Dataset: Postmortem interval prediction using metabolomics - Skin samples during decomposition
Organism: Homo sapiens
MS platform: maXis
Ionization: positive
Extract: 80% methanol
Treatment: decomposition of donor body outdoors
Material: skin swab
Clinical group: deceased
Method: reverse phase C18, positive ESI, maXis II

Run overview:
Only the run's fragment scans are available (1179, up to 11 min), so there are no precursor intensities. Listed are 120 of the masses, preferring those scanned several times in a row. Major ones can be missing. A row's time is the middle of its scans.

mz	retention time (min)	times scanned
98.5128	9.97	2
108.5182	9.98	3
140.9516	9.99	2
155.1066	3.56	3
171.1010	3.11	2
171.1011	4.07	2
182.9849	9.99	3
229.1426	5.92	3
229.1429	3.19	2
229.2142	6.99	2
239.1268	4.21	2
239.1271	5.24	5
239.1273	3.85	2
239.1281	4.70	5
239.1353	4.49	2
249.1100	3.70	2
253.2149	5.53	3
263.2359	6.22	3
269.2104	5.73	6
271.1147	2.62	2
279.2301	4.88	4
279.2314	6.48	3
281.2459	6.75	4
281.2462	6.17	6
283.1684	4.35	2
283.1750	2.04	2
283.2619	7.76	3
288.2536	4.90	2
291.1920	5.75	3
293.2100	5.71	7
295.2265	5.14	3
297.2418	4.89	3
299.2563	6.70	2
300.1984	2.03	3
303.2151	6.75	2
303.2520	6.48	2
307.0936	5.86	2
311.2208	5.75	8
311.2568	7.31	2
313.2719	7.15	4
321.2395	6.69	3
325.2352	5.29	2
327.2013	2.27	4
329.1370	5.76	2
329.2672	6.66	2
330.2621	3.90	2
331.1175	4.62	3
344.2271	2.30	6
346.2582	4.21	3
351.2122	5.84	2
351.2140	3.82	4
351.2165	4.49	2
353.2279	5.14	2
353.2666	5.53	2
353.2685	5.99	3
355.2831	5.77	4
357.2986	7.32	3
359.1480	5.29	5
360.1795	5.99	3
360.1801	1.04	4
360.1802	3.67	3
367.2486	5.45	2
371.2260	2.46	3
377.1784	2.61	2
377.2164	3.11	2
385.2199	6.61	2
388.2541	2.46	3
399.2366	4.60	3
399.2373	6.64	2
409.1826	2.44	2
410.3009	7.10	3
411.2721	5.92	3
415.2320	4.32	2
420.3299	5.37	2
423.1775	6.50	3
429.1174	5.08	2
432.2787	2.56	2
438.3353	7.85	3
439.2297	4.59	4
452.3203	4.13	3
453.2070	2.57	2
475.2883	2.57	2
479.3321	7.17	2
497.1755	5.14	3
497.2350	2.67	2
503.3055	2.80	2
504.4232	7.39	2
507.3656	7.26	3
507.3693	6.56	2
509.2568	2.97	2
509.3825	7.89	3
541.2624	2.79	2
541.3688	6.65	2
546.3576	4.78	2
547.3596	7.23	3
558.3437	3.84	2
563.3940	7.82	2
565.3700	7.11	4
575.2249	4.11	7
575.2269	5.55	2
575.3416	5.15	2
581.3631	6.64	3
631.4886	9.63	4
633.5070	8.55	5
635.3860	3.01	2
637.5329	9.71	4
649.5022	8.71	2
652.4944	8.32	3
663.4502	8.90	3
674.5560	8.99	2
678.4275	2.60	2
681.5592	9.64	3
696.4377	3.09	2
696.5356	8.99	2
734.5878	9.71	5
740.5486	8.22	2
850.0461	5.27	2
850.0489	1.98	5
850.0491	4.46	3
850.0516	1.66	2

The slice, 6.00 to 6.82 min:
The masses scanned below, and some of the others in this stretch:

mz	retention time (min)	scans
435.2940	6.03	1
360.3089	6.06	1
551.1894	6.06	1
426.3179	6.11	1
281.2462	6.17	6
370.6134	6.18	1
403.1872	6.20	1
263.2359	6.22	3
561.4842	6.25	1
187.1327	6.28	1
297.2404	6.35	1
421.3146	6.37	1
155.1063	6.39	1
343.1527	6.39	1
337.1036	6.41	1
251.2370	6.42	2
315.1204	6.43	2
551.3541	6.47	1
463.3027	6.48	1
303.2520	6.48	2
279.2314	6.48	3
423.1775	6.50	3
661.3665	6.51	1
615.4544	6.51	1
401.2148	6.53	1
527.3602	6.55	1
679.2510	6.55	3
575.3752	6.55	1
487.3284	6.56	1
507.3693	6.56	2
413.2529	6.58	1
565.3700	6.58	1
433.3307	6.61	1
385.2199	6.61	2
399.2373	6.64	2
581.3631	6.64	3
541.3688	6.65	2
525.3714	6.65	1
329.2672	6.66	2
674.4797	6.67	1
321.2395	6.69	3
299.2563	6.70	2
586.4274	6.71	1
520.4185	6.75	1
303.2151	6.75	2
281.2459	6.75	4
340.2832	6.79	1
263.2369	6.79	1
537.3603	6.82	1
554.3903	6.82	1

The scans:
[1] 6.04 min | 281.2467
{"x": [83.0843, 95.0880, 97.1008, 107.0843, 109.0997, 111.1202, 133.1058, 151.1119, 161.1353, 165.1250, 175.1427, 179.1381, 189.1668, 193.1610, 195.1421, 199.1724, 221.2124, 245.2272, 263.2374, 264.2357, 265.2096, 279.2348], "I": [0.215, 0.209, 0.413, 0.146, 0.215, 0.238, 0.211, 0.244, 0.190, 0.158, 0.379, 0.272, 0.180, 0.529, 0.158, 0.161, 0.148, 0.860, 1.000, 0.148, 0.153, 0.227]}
Neutral losses: H2O to 263.2374, 2 H2O to 245.2272. By mass alone: 97.1008 C7H13+, 83.0843 C6H11+.

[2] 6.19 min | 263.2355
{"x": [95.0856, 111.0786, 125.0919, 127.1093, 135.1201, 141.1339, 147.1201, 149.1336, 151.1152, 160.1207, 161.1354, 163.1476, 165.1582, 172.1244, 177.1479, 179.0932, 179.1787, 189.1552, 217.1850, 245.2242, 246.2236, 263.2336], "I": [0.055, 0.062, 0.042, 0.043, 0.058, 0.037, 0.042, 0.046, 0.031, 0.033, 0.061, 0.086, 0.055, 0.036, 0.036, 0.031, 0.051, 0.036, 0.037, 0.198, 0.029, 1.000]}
Neutral losses: H2O to 245.2242. By mass alone: 149.1336 C11H17+.

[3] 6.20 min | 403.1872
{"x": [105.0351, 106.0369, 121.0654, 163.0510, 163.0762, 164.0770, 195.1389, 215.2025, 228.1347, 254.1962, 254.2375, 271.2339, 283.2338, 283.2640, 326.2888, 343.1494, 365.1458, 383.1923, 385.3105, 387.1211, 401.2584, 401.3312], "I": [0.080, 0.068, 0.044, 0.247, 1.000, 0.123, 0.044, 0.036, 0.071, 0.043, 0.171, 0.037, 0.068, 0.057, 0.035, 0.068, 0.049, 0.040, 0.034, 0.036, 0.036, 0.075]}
Best ion formula, uncertain: C21H27N2O6+. This scan alone may not settle the call. (p = 0.71)

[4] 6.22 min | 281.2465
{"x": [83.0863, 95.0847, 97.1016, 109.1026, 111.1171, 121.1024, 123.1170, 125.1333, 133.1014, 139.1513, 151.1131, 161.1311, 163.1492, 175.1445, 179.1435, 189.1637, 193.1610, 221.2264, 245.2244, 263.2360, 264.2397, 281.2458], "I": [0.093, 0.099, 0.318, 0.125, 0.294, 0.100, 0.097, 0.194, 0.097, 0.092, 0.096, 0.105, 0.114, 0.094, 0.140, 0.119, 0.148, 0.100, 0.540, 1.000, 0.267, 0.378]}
Neutral losses: H2O to 263.2360, 2 H2O to 245.2244. Likely formula C18H32O2 ([M+H]+, ion C18H33O2+). (p = 0.83) Class: Fatty Acyls.

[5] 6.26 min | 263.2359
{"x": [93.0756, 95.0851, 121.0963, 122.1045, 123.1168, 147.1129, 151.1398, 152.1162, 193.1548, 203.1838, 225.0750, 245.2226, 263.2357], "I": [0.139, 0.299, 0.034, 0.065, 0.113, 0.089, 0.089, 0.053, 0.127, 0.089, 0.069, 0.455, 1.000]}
Appears at about the same time as scan 4, and together they fit one molecule, C18H32O2, as [M+H]+ there and [M+H-H2O]+ here. That would make the ion C18H31O+.

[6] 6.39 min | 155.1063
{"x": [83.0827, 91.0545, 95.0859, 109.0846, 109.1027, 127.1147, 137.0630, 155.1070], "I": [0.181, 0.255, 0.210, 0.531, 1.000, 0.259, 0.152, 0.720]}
Neutral losses: C2H4O2 to 95.0859. Likely formula C9H14O2 ([M+H]+, ion C9H15O2+). (p = 0.71)

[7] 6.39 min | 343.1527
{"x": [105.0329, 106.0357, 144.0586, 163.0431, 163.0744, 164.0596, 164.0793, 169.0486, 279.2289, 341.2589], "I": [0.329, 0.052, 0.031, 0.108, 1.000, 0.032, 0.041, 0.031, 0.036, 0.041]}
[M+H]+ of C20H22O5; probably Di(propylene glycol) dibenzoate, CC(COCC(C)OC(=O)c1ccccc1)OC(=O)c1ccccc1 or a near isomer. (p = 0.75).
Candidates for C20H22O5 [M+H]+, with the chance of each:
- Di(propylene glycol) dibenzoate, CC(COCC(C)OC(=O)c1ccccc1)OC(=O)c1ccccc1 35%
- 2-(2-benzoyloxypropoxy)propyl benzoate, CC(COC(=O)c1ccccc1)OCC(C)OC(=O)c1ccccc1 12%
- 3-(3-benzoyloxypropoxy)propyl benzoate, O=C(OCCCOCCCOC(=O)c1ccccc1)c1ccccc1 10%
- 2-(1-benzoyloxypropan-2-yloxy)propyl benzoate, CC(COC(=O)c1ccccc1)OC(C)COC(=O)c1ccccc1 8%
- something else 35%

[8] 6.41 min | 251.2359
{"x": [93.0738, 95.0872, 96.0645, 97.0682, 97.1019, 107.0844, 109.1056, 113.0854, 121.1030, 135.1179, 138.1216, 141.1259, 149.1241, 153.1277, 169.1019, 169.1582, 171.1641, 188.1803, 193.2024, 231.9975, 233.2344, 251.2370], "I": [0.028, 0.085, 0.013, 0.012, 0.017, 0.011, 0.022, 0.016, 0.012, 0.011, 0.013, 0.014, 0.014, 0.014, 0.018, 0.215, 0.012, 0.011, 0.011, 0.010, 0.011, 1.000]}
Composition C17H31O+; not identified further. This scan alone may not settle the call. (p = 0.92)

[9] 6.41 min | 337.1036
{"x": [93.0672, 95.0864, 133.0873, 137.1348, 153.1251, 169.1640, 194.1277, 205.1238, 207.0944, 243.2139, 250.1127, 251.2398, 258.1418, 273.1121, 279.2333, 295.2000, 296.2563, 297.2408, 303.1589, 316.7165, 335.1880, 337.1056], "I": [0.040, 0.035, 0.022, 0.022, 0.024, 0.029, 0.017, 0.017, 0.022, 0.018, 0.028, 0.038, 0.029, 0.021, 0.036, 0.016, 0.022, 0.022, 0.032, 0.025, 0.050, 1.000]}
Best ion formula, uncertain: C18H18NaO5+. Another ion of the same compound would help confirm this.

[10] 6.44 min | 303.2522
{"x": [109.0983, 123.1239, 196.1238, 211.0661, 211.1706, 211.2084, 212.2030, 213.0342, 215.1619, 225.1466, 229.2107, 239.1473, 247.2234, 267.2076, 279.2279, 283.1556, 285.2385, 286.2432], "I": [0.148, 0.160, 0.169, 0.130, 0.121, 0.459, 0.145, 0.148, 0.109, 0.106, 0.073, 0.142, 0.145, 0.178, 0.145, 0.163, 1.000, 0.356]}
Composition C17H35O4+; not identified further. Some main peaks are unassigned, so the spectrum may be mixed.

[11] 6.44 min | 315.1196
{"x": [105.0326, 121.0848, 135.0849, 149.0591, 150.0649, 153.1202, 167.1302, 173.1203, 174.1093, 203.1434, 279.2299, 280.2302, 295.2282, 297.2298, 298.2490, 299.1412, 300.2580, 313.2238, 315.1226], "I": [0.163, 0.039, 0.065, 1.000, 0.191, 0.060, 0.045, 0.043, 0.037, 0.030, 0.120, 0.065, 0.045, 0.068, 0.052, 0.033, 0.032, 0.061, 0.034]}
[M+H]+ of C18H18O5, probably Diethylene glycol dibenzoate, O=C(OCCOCCOC(=O)c1ccccc1)c1ccccc1. This scan alone may not settle the call. (p = 0.87).
Candidates for C18H18O5 [M+H]+, with the chance of each:
- Diethylene glycol dibenzoate, O=C(OCCOCCOC(=O)c1ccccc1)c1ccccc1 87%
- something else 13%

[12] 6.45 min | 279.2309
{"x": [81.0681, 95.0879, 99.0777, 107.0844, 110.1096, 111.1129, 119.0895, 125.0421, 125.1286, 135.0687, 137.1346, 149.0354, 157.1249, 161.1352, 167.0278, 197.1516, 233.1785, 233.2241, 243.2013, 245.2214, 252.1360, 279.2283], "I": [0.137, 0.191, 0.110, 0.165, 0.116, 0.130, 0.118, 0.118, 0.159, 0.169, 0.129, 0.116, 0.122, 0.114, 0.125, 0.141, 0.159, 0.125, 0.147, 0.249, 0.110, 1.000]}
Neutral losses: CH2O2 to 233.2241.

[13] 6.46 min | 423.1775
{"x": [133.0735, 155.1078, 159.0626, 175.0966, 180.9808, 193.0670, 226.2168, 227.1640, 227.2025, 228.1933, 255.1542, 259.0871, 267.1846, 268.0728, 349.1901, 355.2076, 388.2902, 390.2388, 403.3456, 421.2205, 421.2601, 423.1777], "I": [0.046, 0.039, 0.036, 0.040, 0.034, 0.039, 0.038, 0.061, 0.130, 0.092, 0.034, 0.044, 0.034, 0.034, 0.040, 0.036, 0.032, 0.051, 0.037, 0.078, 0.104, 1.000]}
Best ion formula, uncertain: C23H28NaO6+. This scan alone may not settle the call.

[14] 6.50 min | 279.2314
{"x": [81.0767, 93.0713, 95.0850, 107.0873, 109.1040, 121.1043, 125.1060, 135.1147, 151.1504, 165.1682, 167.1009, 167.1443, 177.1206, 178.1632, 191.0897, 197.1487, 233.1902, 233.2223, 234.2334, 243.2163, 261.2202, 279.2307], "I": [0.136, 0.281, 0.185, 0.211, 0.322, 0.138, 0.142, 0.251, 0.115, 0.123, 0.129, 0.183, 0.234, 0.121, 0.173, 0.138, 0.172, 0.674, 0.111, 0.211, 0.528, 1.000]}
Neutral losses: H2O to 261.2202, C2H6O to 233.1902. Composition C18H31O2+; not identified further.

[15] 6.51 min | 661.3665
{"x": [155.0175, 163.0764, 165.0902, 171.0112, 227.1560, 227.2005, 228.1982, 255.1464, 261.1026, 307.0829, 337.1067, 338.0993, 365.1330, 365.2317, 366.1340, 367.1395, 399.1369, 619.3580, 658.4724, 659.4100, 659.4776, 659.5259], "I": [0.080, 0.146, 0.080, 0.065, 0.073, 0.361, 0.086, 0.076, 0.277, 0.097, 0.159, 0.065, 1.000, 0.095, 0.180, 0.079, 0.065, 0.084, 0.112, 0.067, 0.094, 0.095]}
Formula candidates: C33H58O11P+ 0.18.

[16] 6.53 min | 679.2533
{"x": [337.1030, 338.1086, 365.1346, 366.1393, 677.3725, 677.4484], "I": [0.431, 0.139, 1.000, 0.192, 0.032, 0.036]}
Formula candidates: C33H43O15+ 0.20; C40H39O10+ 0.15.

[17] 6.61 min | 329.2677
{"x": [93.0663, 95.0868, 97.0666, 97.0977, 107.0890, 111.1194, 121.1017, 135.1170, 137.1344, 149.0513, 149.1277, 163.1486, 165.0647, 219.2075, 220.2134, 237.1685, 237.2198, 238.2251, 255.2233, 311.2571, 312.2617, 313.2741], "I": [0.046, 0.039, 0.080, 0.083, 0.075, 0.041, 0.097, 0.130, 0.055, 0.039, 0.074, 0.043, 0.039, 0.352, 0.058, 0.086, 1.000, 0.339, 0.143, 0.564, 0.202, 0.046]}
Neutral losses: H2O to 311.2571. Likely formula C19H36O4 ([M+H]+, ion C19H37O4+). This scan alone may not settle the call. (p = 0.77)

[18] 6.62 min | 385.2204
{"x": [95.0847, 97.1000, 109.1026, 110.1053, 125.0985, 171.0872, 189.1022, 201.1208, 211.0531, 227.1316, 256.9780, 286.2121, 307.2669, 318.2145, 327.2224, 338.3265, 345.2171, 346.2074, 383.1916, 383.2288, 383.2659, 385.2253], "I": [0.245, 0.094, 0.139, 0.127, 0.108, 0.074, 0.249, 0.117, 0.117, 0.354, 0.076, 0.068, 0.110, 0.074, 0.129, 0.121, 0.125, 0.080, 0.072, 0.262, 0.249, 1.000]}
By mass alone: 109.1026 C8H13+, 97.1000 C7H13+.

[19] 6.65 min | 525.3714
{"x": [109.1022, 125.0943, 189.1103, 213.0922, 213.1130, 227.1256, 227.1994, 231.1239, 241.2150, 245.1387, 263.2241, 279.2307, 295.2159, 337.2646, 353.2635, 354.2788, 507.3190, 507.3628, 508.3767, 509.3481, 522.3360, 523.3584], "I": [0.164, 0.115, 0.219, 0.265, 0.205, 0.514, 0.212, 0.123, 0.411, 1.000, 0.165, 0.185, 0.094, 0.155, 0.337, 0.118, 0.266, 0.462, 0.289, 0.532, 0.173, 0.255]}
Neutral losses: H2O to 507.3628. By mass alone: 109.1022 C8H13+. Formula candidates: C28H54NaO7+ 0.12.

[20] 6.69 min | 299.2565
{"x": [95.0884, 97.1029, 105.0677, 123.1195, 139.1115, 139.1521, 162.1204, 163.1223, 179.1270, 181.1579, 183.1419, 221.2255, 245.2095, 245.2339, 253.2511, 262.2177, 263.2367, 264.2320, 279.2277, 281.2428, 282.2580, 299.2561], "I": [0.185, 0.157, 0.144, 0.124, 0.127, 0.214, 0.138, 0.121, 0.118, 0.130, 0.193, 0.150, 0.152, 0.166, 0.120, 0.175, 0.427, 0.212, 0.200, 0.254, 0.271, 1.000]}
Neutral losses: 2 H2O to 263.2367, CH2O2 to 253.2511. Best ion formula, uncertain: C18H35O3+.

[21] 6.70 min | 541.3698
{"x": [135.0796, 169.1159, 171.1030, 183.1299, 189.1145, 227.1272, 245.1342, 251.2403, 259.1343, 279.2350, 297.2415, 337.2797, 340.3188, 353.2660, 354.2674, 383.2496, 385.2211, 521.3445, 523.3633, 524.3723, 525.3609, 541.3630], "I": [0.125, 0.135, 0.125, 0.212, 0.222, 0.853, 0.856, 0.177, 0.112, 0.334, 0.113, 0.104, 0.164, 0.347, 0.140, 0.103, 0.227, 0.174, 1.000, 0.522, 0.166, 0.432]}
Neutral losses: H2O to 523.3633.

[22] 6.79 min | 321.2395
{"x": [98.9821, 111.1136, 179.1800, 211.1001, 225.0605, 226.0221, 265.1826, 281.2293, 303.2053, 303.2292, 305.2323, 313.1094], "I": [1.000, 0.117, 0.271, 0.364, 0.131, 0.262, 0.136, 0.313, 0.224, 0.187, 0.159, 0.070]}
Neutral losses: H2O to 303.2292. Best ion formula, uncertain: C18H34NaO3+. Another ion of the same compound would help confirm this.

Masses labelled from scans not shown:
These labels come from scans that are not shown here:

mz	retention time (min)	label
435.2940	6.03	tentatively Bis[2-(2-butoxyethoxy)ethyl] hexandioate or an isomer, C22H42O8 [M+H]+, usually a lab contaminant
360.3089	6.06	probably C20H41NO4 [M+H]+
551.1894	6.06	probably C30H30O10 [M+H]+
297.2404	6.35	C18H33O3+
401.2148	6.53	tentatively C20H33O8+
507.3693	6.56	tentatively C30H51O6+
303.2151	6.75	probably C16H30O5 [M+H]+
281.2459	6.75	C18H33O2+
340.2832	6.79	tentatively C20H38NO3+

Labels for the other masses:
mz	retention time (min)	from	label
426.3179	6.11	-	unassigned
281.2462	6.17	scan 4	probably C18H32O2 [M+H]+
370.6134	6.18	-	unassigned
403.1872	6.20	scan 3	tentatively C21H27N2O6+
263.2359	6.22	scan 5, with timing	probably [M+H-H2O]+ of the molecule that gives 281.2462 (C18H32O2)
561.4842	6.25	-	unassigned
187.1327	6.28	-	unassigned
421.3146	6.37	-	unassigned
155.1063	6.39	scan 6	probably C9H14O2 [M+H]+
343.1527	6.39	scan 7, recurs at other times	likely Di(propylene glycol) dibenzoate or an isomer, C20H22O5 [M+H]+, usually a lab contaminant (perhaps background, or a peak's tail)
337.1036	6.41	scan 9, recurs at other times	tentatively C18H18NaO5+ (perhaps background, or a peak's tail)
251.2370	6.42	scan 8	probably C17H31O+
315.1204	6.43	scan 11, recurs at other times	likely Diethylene glycol dibenzoate, C18H18O5 [M+H]+, usually a lab contaminant (perhaps background, or a peak's tail)
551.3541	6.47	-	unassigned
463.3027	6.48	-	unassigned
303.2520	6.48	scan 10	probably C17H35O4+ (the spectrum may be mixed)
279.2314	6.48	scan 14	probably C18H31O2+
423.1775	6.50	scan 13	tentatively C23H28NaO6+
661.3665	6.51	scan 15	unassigned
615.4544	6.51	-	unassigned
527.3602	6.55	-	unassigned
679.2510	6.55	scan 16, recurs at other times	unassigned (perhaps background, or a peak's tail)
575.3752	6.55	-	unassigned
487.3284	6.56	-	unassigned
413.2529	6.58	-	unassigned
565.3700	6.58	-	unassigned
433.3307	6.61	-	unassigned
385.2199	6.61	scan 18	unassigned
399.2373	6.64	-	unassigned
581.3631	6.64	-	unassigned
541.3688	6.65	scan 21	unassigned
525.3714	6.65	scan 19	unassigned
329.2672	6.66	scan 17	probably C19H36O4 [M+H]+
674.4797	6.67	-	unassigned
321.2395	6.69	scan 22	tentatively C18H34NaO3+
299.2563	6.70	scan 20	tentatively C18H35O3+
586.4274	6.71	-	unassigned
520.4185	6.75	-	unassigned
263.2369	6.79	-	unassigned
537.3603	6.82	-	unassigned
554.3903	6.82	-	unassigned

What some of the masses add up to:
- At 6.17 min, 2 masses probably come from one molecule, C18H32O2: 281.2462 [M+H]+ and 263.2359 [M+H-H2O]+.